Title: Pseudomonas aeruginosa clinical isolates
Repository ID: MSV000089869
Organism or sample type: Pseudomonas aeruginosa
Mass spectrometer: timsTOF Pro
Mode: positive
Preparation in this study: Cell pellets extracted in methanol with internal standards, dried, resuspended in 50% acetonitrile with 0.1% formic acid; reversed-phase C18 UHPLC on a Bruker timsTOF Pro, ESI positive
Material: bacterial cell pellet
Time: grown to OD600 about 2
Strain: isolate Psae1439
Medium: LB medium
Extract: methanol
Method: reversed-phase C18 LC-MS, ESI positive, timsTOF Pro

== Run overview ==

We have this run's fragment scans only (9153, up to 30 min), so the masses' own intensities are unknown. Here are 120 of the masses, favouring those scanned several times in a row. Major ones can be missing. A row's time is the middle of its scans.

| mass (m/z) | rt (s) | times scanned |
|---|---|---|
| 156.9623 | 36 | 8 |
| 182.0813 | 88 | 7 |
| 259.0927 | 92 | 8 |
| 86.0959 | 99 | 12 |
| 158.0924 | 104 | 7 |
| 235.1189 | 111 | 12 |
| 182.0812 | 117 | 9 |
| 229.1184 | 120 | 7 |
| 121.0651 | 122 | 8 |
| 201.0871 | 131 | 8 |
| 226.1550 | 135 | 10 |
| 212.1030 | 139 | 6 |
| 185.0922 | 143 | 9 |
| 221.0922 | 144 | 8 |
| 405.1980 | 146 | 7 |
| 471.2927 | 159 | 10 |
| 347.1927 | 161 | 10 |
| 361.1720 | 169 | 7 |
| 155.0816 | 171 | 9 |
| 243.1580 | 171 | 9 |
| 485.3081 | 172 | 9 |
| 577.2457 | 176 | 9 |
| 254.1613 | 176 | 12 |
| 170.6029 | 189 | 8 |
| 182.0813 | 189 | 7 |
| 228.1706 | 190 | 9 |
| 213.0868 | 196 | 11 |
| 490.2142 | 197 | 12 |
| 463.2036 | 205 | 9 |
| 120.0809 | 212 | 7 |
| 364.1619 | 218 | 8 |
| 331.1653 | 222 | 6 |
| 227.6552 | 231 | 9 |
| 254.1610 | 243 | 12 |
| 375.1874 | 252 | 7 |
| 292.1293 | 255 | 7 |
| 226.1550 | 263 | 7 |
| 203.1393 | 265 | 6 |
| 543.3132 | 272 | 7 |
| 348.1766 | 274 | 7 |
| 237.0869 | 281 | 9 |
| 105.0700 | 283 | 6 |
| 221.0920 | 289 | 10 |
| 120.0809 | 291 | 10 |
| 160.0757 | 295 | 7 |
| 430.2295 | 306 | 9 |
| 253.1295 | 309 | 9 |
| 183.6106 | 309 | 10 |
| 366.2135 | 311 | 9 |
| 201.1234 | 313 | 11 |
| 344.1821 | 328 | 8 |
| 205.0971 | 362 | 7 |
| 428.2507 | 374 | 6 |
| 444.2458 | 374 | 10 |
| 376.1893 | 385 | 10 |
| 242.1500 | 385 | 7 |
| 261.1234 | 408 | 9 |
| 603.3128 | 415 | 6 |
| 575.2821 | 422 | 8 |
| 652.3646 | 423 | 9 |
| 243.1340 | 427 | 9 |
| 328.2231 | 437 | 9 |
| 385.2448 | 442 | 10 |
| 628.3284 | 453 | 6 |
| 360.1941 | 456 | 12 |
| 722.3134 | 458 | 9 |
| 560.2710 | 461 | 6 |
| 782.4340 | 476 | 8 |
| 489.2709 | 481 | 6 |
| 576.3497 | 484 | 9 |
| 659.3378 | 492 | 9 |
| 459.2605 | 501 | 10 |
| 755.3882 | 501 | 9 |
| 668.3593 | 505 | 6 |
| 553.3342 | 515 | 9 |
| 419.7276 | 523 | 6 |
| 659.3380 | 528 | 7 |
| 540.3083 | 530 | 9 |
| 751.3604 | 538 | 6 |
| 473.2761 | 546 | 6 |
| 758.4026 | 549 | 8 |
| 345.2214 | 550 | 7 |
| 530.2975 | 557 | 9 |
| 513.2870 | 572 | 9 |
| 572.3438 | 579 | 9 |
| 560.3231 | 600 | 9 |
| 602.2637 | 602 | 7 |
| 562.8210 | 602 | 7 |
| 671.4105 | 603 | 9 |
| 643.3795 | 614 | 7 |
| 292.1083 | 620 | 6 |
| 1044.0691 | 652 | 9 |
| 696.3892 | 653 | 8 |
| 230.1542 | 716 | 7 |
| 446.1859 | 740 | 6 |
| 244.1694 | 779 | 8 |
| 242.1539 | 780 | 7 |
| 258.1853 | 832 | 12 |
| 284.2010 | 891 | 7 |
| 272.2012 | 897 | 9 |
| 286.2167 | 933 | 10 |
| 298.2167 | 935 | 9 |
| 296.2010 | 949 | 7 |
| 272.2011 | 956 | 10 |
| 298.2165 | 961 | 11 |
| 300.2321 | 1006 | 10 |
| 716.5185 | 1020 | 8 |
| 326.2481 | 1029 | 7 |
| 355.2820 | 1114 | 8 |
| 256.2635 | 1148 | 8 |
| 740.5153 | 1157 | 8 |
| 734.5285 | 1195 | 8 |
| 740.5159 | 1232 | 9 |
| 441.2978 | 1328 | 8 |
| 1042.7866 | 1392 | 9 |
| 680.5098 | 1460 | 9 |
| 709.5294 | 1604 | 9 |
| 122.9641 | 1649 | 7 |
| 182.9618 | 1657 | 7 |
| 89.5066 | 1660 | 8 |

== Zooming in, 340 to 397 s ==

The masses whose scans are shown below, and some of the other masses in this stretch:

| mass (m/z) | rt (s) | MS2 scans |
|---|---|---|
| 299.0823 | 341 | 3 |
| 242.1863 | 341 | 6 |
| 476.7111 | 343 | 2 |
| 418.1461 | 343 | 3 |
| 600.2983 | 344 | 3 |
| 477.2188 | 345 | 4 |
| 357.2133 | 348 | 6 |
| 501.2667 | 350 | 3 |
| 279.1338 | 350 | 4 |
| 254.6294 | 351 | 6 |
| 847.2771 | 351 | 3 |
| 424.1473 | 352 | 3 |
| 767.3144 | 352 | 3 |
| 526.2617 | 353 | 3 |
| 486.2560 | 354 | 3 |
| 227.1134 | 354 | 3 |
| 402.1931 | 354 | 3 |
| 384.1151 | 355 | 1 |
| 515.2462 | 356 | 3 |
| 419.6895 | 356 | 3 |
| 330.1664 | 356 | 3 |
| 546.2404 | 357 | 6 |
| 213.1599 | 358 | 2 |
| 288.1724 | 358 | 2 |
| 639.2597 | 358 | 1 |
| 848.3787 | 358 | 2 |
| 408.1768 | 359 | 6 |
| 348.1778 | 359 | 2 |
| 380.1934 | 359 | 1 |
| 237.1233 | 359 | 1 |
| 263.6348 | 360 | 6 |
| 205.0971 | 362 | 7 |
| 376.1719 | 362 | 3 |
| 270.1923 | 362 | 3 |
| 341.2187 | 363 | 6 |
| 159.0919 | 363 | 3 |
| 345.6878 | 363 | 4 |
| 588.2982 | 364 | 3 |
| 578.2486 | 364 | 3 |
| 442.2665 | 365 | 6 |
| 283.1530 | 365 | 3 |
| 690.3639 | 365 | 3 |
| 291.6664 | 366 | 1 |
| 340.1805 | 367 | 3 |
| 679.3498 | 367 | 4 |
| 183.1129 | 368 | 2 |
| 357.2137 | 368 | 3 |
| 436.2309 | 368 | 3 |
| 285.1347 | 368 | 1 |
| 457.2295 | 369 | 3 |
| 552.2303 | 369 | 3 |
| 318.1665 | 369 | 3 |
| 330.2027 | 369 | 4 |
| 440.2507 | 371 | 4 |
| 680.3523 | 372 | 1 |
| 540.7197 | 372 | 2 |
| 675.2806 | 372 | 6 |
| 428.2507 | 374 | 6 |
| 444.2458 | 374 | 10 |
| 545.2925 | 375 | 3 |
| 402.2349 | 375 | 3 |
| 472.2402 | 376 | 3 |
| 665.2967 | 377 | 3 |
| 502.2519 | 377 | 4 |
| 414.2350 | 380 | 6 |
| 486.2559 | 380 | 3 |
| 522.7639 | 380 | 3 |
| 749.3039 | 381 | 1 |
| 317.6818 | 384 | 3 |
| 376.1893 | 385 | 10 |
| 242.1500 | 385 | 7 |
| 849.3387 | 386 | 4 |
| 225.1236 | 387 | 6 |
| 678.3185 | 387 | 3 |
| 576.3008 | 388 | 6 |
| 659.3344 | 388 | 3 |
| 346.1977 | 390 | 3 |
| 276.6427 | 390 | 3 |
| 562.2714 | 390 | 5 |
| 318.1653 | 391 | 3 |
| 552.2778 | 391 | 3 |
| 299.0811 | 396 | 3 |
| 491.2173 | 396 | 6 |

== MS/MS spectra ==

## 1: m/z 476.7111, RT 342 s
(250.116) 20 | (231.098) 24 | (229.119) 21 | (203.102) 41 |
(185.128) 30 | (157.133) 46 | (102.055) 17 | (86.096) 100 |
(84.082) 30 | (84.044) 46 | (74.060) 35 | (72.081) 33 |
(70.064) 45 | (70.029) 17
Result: Fragments with one fitting formula: 102.055 C4H8NO2+, 86.096 C5H12N+, 84.044 C4H6NO+, 74.060 C3H8NO+, 72.081 C4H10N+, 70.064 C4H8N+, 70.029 C3H4NO+.

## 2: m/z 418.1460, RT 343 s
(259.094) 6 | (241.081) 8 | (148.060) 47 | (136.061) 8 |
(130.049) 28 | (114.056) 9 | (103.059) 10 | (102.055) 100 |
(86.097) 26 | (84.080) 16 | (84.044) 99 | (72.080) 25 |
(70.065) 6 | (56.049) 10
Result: Best ion formula, uncertain: C16H24N3O10+.
Peaks:
- 241.081 C10H13N2O5+
- 148.060 C5H10NO4+
- 136.061 C4H10NO4+
- 130.049 C5H8NO3+
- 102.055 C4H8NO2+
- 86.097 C5H12N+
- 84.080 C5H10N+
- 84.044 C4H6NO+
- 72.080 C4H10N+
- 70.065 C4H8N+
- 56.049 C3H6N+

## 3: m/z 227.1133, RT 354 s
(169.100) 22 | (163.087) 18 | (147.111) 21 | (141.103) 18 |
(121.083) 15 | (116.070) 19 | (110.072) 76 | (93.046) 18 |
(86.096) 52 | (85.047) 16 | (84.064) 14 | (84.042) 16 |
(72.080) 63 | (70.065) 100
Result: Best ion formula, uncertain: C9H15N4O3+. Possibly formed in the source.
Peaks:
- 141.103 C7H13N2O+
- 116.070 C5H10NO2+
- 110.072 C5H8N3+
- 86.096 C5H12N+
- 72.080 C4H10N+
- 70.065 C4H8N+

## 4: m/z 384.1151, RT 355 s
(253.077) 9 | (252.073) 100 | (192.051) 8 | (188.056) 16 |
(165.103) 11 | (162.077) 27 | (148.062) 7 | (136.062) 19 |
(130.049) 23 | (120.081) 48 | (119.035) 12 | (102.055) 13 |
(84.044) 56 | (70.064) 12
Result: [M+H]+ of C14H17N5O8; best candidate, uncertain: S-N6-succinyladenosine, O=C(O)CC(Nc1ncnc2c1ncn2C1OC(CO)C(O)C1O)C(=O)O.
Peaks:
- 252.073 C9H10N5O4+
- 165.103 C9H13N2O+
- 148.062 C6H6N5+
- 136.062 C5H6N5+
- 130.049 C5H8NO3+
- 120.081 C8H10N+
- 119.035 C5H3N4+
- 102.055 C4H8NO2+
- 84.044 C4H6NO+
- 70.064 C4H8N+
Possible structures for C14H17N5O8 [M+H]+ (probability):
- S-N6-succinyladenosine, O=C(O)CC(Nc1ncnc2c1ncn2C1OC(CO)C(O)C1O)C(=O)O: 60%
- not listed: 40%

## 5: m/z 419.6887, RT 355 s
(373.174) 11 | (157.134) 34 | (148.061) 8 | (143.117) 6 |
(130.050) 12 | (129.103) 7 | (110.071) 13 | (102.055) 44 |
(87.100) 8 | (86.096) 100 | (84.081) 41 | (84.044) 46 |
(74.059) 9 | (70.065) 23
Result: Fragments with one fitting formula: 157.134 C8H17N2O+, 130.050 C5H8NO3+, 129.103 C6H13N2O+, 110.071 C5H8N3+, 102.055 C4H8NO2+, 86.096 C5H12N+, 84.081 C5H10N+, 84.044 C4H6NO+, 74.059 C3H8NO+, 70.065 C4H8N+.

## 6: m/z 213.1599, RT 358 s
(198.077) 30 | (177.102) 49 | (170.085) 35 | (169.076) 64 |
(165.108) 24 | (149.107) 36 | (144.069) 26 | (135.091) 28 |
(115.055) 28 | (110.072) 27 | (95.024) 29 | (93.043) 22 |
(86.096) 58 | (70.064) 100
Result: Best ion formula, uncertain: C11H21N2O2+.

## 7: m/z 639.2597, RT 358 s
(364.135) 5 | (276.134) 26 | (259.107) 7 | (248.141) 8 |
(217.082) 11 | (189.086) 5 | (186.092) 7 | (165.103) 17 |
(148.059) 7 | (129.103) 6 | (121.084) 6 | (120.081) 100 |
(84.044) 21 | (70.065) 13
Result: [M+H]+ of C27H38N6O12; a weak lead is NC(=O)CCC(NC(=O)C(N)Cc1ccccc1)C(=O)NC(CO)C(=O)NC(CCC(=O)O)C(=O)NC(CCC(=O)O)C(=O)O or something close to it. Class: Carboxylic acids and derivatives.
Peaks:
- 364.135 C13H22N3O9+
- 276.134 C14H18N3O3+
- 259.107 C14H15N2O3+
- 217.082 C8H13N2O5+
- 189.086 C7H13N2O4+
- 186.092 C12H12NO+
- 165.103 C9H13N2O+
- 129.103 C6H13N2O+
- 120.081 C8H10N+
- 84.044 C4H6NO+
- 70.065 C4H8N+

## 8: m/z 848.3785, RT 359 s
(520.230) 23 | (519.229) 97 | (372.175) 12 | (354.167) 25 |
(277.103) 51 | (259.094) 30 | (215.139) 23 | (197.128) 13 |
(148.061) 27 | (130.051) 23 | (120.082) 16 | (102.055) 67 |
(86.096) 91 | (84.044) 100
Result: Fragments with one fitting formula: 102.055 C4H8NO2+, 86.096 C5H12N+, 84.044 C4H6NO+.

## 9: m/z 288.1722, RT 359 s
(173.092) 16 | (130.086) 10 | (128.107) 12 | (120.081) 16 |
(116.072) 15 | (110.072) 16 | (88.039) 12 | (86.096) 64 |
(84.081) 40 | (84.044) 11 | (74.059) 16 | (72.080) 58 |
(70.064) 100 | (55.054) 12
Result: Fragments with one fitting formula: 120.081 C8H10N+, 88.039 C3H6NO2+, 86.096 C5H12N+, 84.081 C5H10N+, 84.044 C4H6NO+, 70.064 C4H8N+, 55.054 C4H7+.

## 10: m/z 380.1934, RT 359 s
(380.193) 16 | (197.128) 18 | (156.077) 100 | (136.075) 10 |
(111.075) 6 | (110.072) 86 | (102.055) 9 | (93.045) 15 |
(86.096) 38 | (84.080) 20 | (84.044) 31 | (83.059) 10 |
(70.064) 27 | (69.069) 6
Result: Best ion formula, uncertain: C17H26N5O5+.
Peaks:
- 380.193 C17H26N5O5+ precursor
- 197.128 C10H17N2O2+
- 156.077 C6H10N3O2+
- 110.072 C5H8N3+
- 102.055 C4H8NO2+
- 93.045 C5H5N2+
- 86.096 C5H12N+
- 84.080 C5H10N+
- 84.044 C4H6NO+
- 70.064 C4H8N+

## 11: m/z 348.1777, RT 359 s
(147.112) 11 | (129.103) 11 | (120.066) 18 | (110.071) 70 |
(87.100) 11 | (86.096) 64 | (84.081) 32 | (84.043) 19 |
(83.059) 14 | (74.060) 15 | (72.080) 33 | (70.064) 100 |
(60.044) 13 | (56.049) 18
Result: Fragments with one fitting formula: 120.066 C4H10NO3+, 110.071 C5H8N3+, 86.096 C5H12N+, 84.081 C5H10N+, 74.060 C3H8NO+, 72.080 C4H10N+, 60.044 C2H6NO+.

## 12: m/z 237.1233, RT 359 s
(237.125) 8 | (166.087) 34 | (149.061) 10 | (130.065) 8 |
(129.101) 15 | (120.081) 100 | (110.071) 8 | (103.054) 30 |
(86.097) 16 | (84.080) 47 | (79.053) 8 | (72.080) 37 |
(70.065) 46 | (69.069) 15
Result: [M+H]+ of C12H16N2O3; a weak lead is Ala-phe, CC(N)C(=O)NC(Cc1ccccc1)C(=O)O or something close to it. Class: Carboxylic acids and derivatives.
Peaks:
- 237.125 C12H17N2O3+ precursor
- 166.087 C9H12NO2+
- 130.065 C9H8N+
- 120.081 C8H10N+
- 103.054 C8H7+
- 86.097 C5H12N+
- 72.080 C4H10N+
- 70.065 C4H8N+
- 69.069 C5H9+
Possible structures for C12H16N2O3 [M+H]+ (probability):
- Ala-phe, CC(N)C(=O)NC(Cc1ccccc1)C(=O)O: 21%
- beta-Ala-Phe, NCCC(=O)NC(Cc1ccccc1)C(=O)O: 6%
- not listed: 73%

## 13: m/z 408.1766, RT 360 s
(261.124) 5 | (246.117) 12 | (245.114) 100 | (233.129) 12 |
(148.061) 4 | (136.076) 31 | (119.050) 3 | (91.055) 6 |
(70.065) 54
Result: Likely Tyr-Pro-Glu, NC(Cc1ccc(O)cc1)C(=O)N1CCCC1C(=O)NC(CCC(=O)O)C(=O)O or a close isomer (C19H25N3O7, [M+H]+). Class: Polypeptides.
Peaks:
- 261.124 C14H17N2O3+
- 245.114 C10H17N2O5+
- 233.129 C13H17N2O2+
- 136.076 C8H10NO+
- 91.055 C7H7+
- 70.065 C4H8N+

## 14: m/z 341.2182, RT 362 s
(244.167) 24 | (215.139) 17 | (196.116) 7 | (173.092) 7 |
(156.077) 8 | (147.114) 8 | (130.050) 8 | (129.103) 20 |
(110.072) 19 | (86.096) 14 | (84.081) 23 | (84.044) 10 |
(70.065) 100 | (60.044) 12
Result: [M+H]+ of C16H28N4O4; a weak lead is prolylprolyllysine, NCCCCC(NC(=O)C1CCCN1C(=O)C1CCCN1)C(=O)O or something close to it.
Peaks:
- 244.167 C11H22N3O3+
- 215.139 C10H19N2O3+
- 173.092 C7H13N2O3+
- 156.077 C6H10N3O2+
- 147.114 C6H15N2O2+
- 130.050 C5H8NO3+
- 129.103 C6H13N2O+
- 110.072 C5H8N3+
- 86.096 C5H12N+
- 84.081 C5H10N+
- 84.044 C4H6NO+
- 70.065 C4H8N+
- 60.044 C2H6NO+
Possible structures for C16H28N4O4 [M+H]+ (probability):
- prolylprolyllysine, NCCCCC(NC(=O)C1CCCN1C(=O)C1CCCN1)C(=O)O: 20%
- not listed: 80%

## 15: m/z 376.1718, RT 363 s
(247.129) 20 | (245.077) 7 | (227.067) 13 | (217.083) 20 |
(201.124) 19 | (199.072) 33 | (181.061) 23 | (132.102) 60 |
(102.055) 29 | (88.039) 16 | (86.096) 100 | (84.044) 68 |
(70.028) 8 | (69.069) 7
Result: [M+H]+ of C15H25N3O8; a weak lead is Glu-Asp-Ile, CCC(C)C(NC(=O)C(CC(=O)O)NC(=O)C(N)CCC(=O)O)C(=O)O or something close to it. Class: Polypeptides.
Peaks:
- 247.129 C10H19N2O5+
- 245.077 C9H13N2O6+
- 227.067 C9H11N2O5+
- 217.083 C8H13N2O5+
- 201.124 C9H17N2O3+
- 199.072 C8H11N2O4+
- 181.061 C8H9N2O3+
- 132.102 C6H14NO2+
- 102.055 C4H8NO2+
- 88.039 C3H6NO2+
- 86.096 C5H12N+
- 84.044 C4H6NO+
- 70.028 C3H4NO+
- 69.069 C5H9+
Possible structures for C15H25N3O8 [M+H]+ (probability):
- Glu-Asp-Ile, CCC(C)C(NC(=O)C(CC(=O)O)NC(=O)C(N)CCC(=O)O)C(=O)O: 28%
- Glu-Asp-Leu, CC(C)CC(NC(=O)C(CC(=O)O)NC(=O)C(N)CCC(=O)O)C(=O)O: 5%
- not listed: 67%

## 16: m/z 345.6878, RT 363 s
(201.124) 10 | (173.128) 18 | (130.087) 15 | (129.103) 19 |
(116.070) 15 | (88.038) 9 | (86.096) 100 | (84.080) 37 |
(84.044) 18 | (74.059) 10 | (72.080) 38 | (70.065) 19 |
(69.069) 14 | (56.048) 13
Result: Fragments with one fitting formula: 130.087 C6H12NO2+, 129.103 C6H13N2O+, 116.070 C5H10NO2+, 86.096 C5H12N+, 84.080 C5H10N+, 84.044 C4H6NO+, 74.059 C3H8NO+, 72.080 C4H10N+, 70.065 C4H8N+.

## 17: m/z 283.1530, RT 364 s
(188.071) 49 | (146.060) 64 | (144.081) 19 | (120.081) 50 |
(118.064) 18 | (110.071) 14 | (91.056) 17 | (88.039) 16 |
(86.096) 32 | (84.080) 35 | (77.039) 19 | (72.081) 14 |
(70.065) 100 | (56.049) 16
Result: Fragments with one fitting formula: 144.081 C10H10N+, 120.081 C8H10N+, 88.039 C3H6NO2+, 86.096 C5H12N+, 84.080 C5H10N+, 77.039 C6H5+, 72.081 C4H10N+, 70.065 C4H8N+, 56.049 C3H6N+.

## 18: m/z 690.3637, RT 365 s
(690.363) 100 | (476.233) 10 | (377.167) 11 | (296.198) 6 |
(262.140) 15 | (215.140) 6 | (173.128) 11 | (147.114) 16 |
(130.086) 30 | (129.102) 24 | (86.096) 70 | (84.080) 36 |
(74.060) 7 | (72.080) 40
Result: Fragments with one fitting formula: 130.086 C6H12NO2+, 129.102 C6H13N2O+, 86.096 C5H12N+, 74.060 C3H8NO+.

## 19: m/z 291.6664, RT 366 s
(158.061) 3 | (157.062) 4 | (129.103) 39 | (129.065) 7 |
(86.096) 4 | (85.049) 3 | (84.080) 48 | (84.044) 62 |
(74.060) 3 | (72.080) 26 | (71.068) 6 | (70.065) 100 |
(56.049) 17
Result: Fragments with one fitting formula: 84.080 C5H10N+, 84.044 C4H6NO+, 72.080 C4H10N+, 70.065 C4H8N+.

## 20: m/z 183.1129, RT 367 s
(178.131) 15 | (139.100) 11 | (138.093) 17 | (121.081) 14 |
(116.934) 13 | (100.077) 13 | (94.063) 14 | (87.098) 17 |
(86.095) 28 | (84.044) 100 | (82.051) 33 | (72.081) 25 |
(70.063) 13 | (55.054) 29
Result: C9H15N2O2+; most likely C9H14N2O2 as [M+H]+. No structure assigned.
Peaks:
- 100.077 C5H10NO+
- 84.044 C4H6NO+
- 72.081 C4H10N+
- 55.054 C4H7+
Possible structures for C9H14N2O2 [M+H]+ (probability):
- N-cyclobutyl-5-oxopyrrolidine-2-carboxamide, O=C1CCC(C(=O)NC2CCC2)N1: 7%
- N-(cyclopropylmethyl)-5-oxopyrrolidine-2-carboxamide, O=C1CCC(C(=O)NCC2CC2)N1: 6%
- N-(2-methylcyclopropyl)-5-oxopyrrolidine-2-carboxamide, CC1CC1NC(=O)C1CCC(=O)N1: 4%
- not listed: 83%

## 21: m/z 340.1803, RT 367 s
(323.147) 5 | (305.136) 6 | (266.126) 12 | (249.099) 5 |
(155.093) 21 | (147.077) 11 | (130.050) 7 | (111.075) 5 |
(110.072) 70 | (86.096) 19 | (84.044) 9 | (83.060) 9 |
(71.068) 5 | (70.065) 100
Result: Fragments with one fitting formula: 130.050 C5H8NO3+, 86.096 C5H12N+, 84.044 C4H6NO+, 83.060 C4H7N2+, 70.065 C4H8N+.

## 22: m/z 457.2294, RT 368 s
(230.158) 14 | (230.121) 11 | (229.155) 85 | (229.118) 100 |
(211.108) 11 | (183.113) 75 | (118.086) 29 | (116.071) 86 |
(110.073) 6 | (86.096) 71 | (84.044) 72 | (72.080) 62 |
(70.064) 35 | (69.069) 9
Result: Best ion formula, uncertain: C20H33N4O8+.
Peaks:
- 229.155 C11H21N2O3+
- 229.118 C10H17N2O4+
- 211.108 C10H15N2O3+
- 183.113 C9H15N2O2+
- 118.086 C5H12NO2+
- 116.071 C5H10NO2+
- 86.096 C5H12N+
- 84.044 C4H6NO+
- 72.080 C4H10N+
- 70.064 C4H8N+
- 69.069 C5H9+

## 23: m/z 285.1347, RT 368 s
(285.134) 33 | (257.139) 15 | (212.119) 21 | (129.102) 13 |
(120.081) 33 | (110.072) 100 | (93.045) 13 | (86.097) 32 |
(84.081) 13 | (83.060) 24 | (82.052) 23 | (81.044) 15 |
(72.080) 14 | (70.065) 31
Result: [M+H]+ of C15H16N4O2; a weak lead is CYCLO(-HIS-PHE), O=C1NC(Cc2cnc[nH]2)C(=O)NC1Cc1ccccc1 or something close to it. Class: Carboxylic acids and derivatives.
Peaks:
- 285.134 C15H17N4O2+ precursor
- 257.139 C14H17N4O+
- 212.119 C13H14N3+
- 120.081 C8H10N+
- 110.072 C5H8N3+
- 93.045 C5H5N2+
- 86.097 C5H12N+
- 84.081 C5H10N+
- 83.060 C4H7N2+
- 81.044 C4H5N2+
- 72.080 C4H10N+
- 70.065 C4H8N+

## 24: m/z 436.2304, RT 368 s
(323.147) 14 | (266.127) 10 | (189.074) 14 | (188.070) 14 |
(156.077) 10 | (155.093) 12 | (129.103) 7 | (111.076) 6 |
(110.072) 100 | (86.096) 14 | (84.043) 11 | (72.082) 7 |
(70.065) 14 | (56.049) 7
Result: Best ion formula, uncertain: C19H30N7O5+. This scan alone may not settle the call.
Peaks:
- 323.147 C13H19N6O4+
- 266.127 C13H18N2O4+•
- 188.070 C9H8N4O+•
- 156.077 C6H10N3O2+
- 155.093 C6H11N4O+
- 129.103 C6H13N2O+
- 110.072 C5H8N3+
- 86.096 C5H12N+
- 72.082 C4H10N+
- 70.065 C4H8N+
- 56.049 C3H6N+

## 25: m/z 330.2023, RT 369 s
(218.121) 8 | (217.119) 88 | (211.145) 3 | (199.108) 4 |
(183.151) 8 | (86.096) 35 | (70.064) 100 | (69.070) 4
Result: [M+H]+ of C15H27N3O5; a weak lead is Ile-Pro-Thr, CCC(C)C(N)C(=O)N1CCCC1C(=O)NC(C(=O)O)C(C)O or something close to it. Class: Carboxylic acids and derivatives.
Peaks:
- 217.119 C9H17N2O4+
- 86.096 C5H12N+
- 70.064 C4H8N+

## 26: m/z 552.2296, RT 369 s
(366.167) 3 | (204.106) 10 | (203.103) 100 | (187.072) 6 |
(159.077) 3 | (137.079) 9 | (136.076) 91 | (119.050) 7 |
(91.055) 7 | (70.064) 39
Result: [M+H]+ of C24H33N5O10; a weak lead is CC(NC(=O)C(N)CC(=O)O)C(=O)NC(Cc1ccc(O)cc1)C(=O)N1CCCC1C(=O)NC(CO)C(=O)O or something close to it. Class: Polypeptides.
Peaks:
- 203.103 C8H15N2O4+
- 187.072 C7H11N2O4+
- 136.076 C8H10NO+
- 119.050 C8H7O+
- 91.055 C7H7+
- 70.064 C4H8N+
Possible structures for C24H33N5O10 [M+H]+ (probability):
- CC(NC(=O)C(N)CC(=O)O)C(=O)NC(Cc1ccc(O)cc1)C(=O)N1CCCC1C(=O)NC(CO)C(=O)O: 24%
- NCC(=O)NC(CCC(=O)O)C(=O)NC(Cc1ccc(O)cc1)C(=O)N1CCCC1C(=O)NC(CO)C(=O)O (in silico): 3%
- not listed: 73%

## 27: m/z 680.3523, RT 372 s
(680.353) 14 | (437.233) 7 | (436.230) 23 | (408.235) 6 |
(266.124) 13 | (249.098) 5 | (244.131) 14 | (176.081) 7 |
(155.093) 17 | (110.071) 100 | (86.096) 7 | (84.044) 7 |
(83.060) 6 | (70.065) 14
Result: Fragments with one fitting formula: 155.093 C6H11N4O+, 86.096 C5H12N+, 83.060 C4H7N2+, 70.065 C4H8N+.

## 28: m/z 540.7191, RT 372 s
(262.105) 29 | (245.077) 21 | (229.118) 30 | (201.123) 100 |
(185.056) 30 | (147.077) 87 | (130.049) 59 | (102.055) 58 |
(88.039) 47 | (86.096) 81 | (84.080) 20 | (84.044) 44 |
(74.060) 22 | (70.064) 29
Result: Fragments with one fitting formula: 147.077 C5H11N2O3+, 102.055 C4H8NO2+, 88.039 C3H6NO2+, 86.096 C5H12N+, 84.044 C4H6NO+, 74.060 C3H8NO+.

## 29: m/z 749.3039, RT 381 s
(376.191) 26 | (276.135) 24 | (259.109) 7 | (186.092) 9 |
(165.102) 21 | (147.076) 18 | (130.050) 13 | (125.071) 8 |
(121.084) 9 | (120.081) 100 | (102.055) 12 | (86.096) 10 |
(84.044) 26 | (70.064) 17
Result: Candidate ion formulas, none certain: C39H49N4O7S2+ 0.25; C26H49N6O19+ 0.15. Fragments with one fitting formula: 147.076 C5H11N2O3+, 130.050 C5H8NO3+, 125.071 C6H9N2O+, 120.081 C8H10N+, 102.055 C4H8NO2+, 86.096 C5H12N+, 84.044 C4H6NO+.

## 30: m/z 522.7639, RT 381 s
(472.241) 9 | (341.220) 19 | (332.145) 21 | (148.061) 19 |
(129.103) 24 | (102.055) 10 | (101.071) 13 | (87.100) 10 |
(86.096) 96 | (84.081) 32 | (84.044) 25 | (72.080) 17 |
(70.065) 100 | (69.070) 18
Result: Fragments with one fitting formula: 129.103 C6H13N2O+, 102.055 C4H8NO2+, 101.071 C4H9N2O+, 86.096 C5H12N+, 84.081 C5H10N+, 84.044 C4H6NO+, 70.065 C4H8N+, 69.070 C5H9+.

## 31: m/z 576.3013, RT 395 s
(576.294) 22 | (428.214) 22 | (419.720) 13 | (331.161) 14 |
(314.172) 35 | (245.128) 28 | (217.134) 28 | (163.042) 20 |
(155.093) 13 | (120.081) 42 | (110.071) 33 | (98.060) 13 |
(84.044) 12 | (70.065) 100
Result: Best ion formula, uncertain: C23H42N7O10+. This spectrum alone may not be enough to confirm it.
Peaks:
- 576.294 C23H42N7O10+ precursor
- 428.214 C18H30N5O7+
- 245.128 C14H17N2O2+
- 217.134 C13H17N2O+
- 155.093 C6H11N4O+
- 120.081 C8H10N+
- 110.071 C5H8N3+
- 98.060 C5H8NO+
- 84.044 C4H6NO+
- 70.065 C4H8N+

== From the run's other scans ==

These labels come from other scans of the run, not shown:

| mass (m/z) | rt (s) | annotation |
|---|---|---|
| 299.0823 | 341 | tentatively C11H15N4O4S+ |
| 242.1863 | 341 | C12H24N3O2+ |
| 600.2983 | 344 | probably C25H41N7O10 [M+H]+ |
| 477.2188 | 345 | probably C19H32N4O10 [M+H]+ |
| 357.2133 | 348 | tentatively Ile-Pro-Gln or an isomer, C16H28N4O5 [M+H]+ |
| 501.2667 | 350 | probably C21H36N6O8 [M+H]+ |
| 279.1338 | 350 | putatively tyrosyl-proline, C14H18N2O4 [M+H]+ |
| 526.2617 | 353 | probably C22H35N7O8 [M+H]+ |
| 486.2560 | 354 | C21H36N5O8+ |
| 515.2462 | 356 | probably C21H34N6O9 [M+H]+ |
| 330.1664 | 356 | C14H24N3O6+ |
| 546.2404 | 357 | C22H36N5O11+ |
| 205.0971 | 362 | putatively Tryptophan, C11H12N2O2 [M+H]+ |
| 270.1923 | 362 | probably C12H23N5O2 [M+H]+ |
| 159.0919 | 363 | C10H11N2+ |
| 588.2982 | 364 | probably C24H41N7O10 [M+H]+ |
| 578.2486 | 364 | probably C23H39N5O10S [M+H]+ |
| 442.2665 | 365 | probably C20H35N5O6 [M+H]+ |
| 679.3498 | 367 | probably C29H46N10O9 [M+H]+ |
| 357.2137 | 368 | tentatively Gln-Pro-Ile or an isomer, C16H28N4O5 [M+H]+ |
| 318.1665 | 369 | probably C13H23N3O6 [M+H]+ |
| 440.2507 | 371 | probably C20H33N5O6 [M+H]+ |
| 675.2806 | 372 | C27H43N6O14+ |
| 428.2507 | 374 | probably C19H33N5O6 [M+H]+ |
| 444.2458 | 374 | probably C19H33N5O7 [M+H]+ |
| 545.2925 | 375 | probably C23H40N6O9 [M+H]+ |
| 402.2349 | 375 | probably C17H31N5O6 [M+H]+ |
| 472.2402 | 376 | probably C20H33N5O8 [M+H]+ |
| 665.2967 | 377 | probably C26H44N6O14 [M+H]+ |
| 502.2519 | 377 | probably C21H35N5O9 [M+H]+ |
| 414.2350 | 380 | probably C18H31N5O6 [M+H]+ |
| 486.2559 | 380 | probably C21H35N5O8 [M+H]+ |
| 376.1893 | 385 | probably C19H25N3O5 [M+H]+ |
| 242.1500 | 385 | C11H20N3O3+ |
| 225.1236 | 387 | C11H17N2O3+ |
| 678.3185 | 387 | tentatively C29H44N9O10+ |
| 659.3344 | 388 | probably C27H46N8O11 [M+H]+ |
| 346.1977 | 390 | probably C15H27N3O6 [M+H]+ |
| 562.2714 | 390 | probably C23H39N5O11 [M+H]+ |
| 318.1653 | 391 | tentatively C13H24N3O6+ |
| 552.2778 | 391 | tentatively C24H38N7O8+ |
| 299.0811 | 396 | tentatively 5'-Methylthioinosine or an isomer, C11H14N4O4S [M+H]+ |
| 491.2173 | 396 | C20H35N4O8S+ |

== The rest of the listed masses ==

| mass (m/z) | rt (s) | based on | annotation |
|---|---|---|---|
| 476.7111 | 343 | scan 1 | not assigned |
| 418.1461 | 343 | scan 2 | tentatively C16H24N3O10+ |
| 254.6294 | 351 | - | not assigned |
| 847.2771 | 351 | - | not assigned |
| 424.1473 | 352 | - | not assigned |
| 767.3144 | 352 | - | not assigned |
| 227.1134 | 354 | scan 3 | tentatively C9H15N4O3+ |
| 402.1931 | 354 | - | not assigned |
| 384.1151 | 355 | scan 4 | tentatively S-N6-succinyladenosine, C14H17N5O8 [M+H]+ |
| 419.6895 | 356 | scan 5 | not assigned |
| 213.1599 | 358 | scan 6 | tentatively C11H21N2O2+ |
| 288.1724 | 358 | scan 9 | not assigned |
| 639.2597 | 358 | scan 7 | tentatively NC(=O)CCC(NC(=O)C(N)Cc1ccccc1)C(=O)NC(CO)C(=O)NC(CCC(=O)O)C(=O)NC(CCC(=O)O)C(=O)O or an isomer, C27H38N6O12 [M+H]+ |
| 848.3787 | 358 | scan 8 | not assigned |
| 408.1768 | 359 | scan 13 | likely Tyr-Pro-Glu or an isomer, C19H25N3O7 [M+H]+ |
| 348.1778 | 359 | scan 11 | not assigned |
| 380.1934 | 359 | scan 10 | tentatively C17H26N5O5+ |
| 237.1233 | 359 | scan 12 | tentatively Ala-phe or an isomer, C12H16N2O3 [M+H]+ |
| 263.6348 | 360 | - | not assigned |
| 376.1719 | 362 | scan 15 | tentatively Glu-Asp-Ile or an isomer, C15H25N3O8 [M+H]+ |
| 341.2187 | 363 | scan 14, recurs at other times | tentatively prolylprolyllysine or an isomer, C16H28N4O4 [M+H]+ (perhaps background, or a peak's tail) |
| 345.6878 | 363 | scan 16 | not assigned |
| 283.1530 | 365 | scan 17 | not assigned |
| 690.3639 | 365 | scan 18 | not assigned |
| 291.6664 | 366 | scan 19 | not assigned |
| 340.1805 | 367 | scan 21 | not assigned |
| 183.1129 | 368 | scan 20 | probably C9H14N2O2 [M+H]+ |
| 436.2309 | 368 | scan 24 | tentatively C19H30N7O5+ |
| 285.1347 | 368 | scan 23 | tentatively CYCLO(-HIS-PHE) or an isomer, C15H16N4O2 [M+H]+ |
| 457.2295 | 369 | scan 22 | tentatively C20H33N4O8+ |
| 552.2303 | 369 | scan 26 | tentatively CC(NC(=O)C(N)CC(=O)O)C(=O)NC(Cc1ccc(O)cc1)C(=O)N1CCCC1C(=O)NC(CO)C(=O)O or an isomer, C24H33N5O10 [M+H]+ |
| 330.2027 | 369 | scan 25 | tentatively Ile-Pro-Thr or an isomer, C15H27N3O5 [M+H]+ |
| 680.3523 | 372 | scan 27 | not assigned |
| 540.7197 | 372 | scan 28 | not assigned |
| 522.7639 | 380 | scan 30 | not assigned |
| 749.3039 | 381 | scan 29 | not assigned |
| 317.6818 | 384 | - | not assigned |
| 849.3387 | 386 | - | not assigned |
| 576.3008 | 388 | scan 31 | tentatively C23H42N7O10+ |
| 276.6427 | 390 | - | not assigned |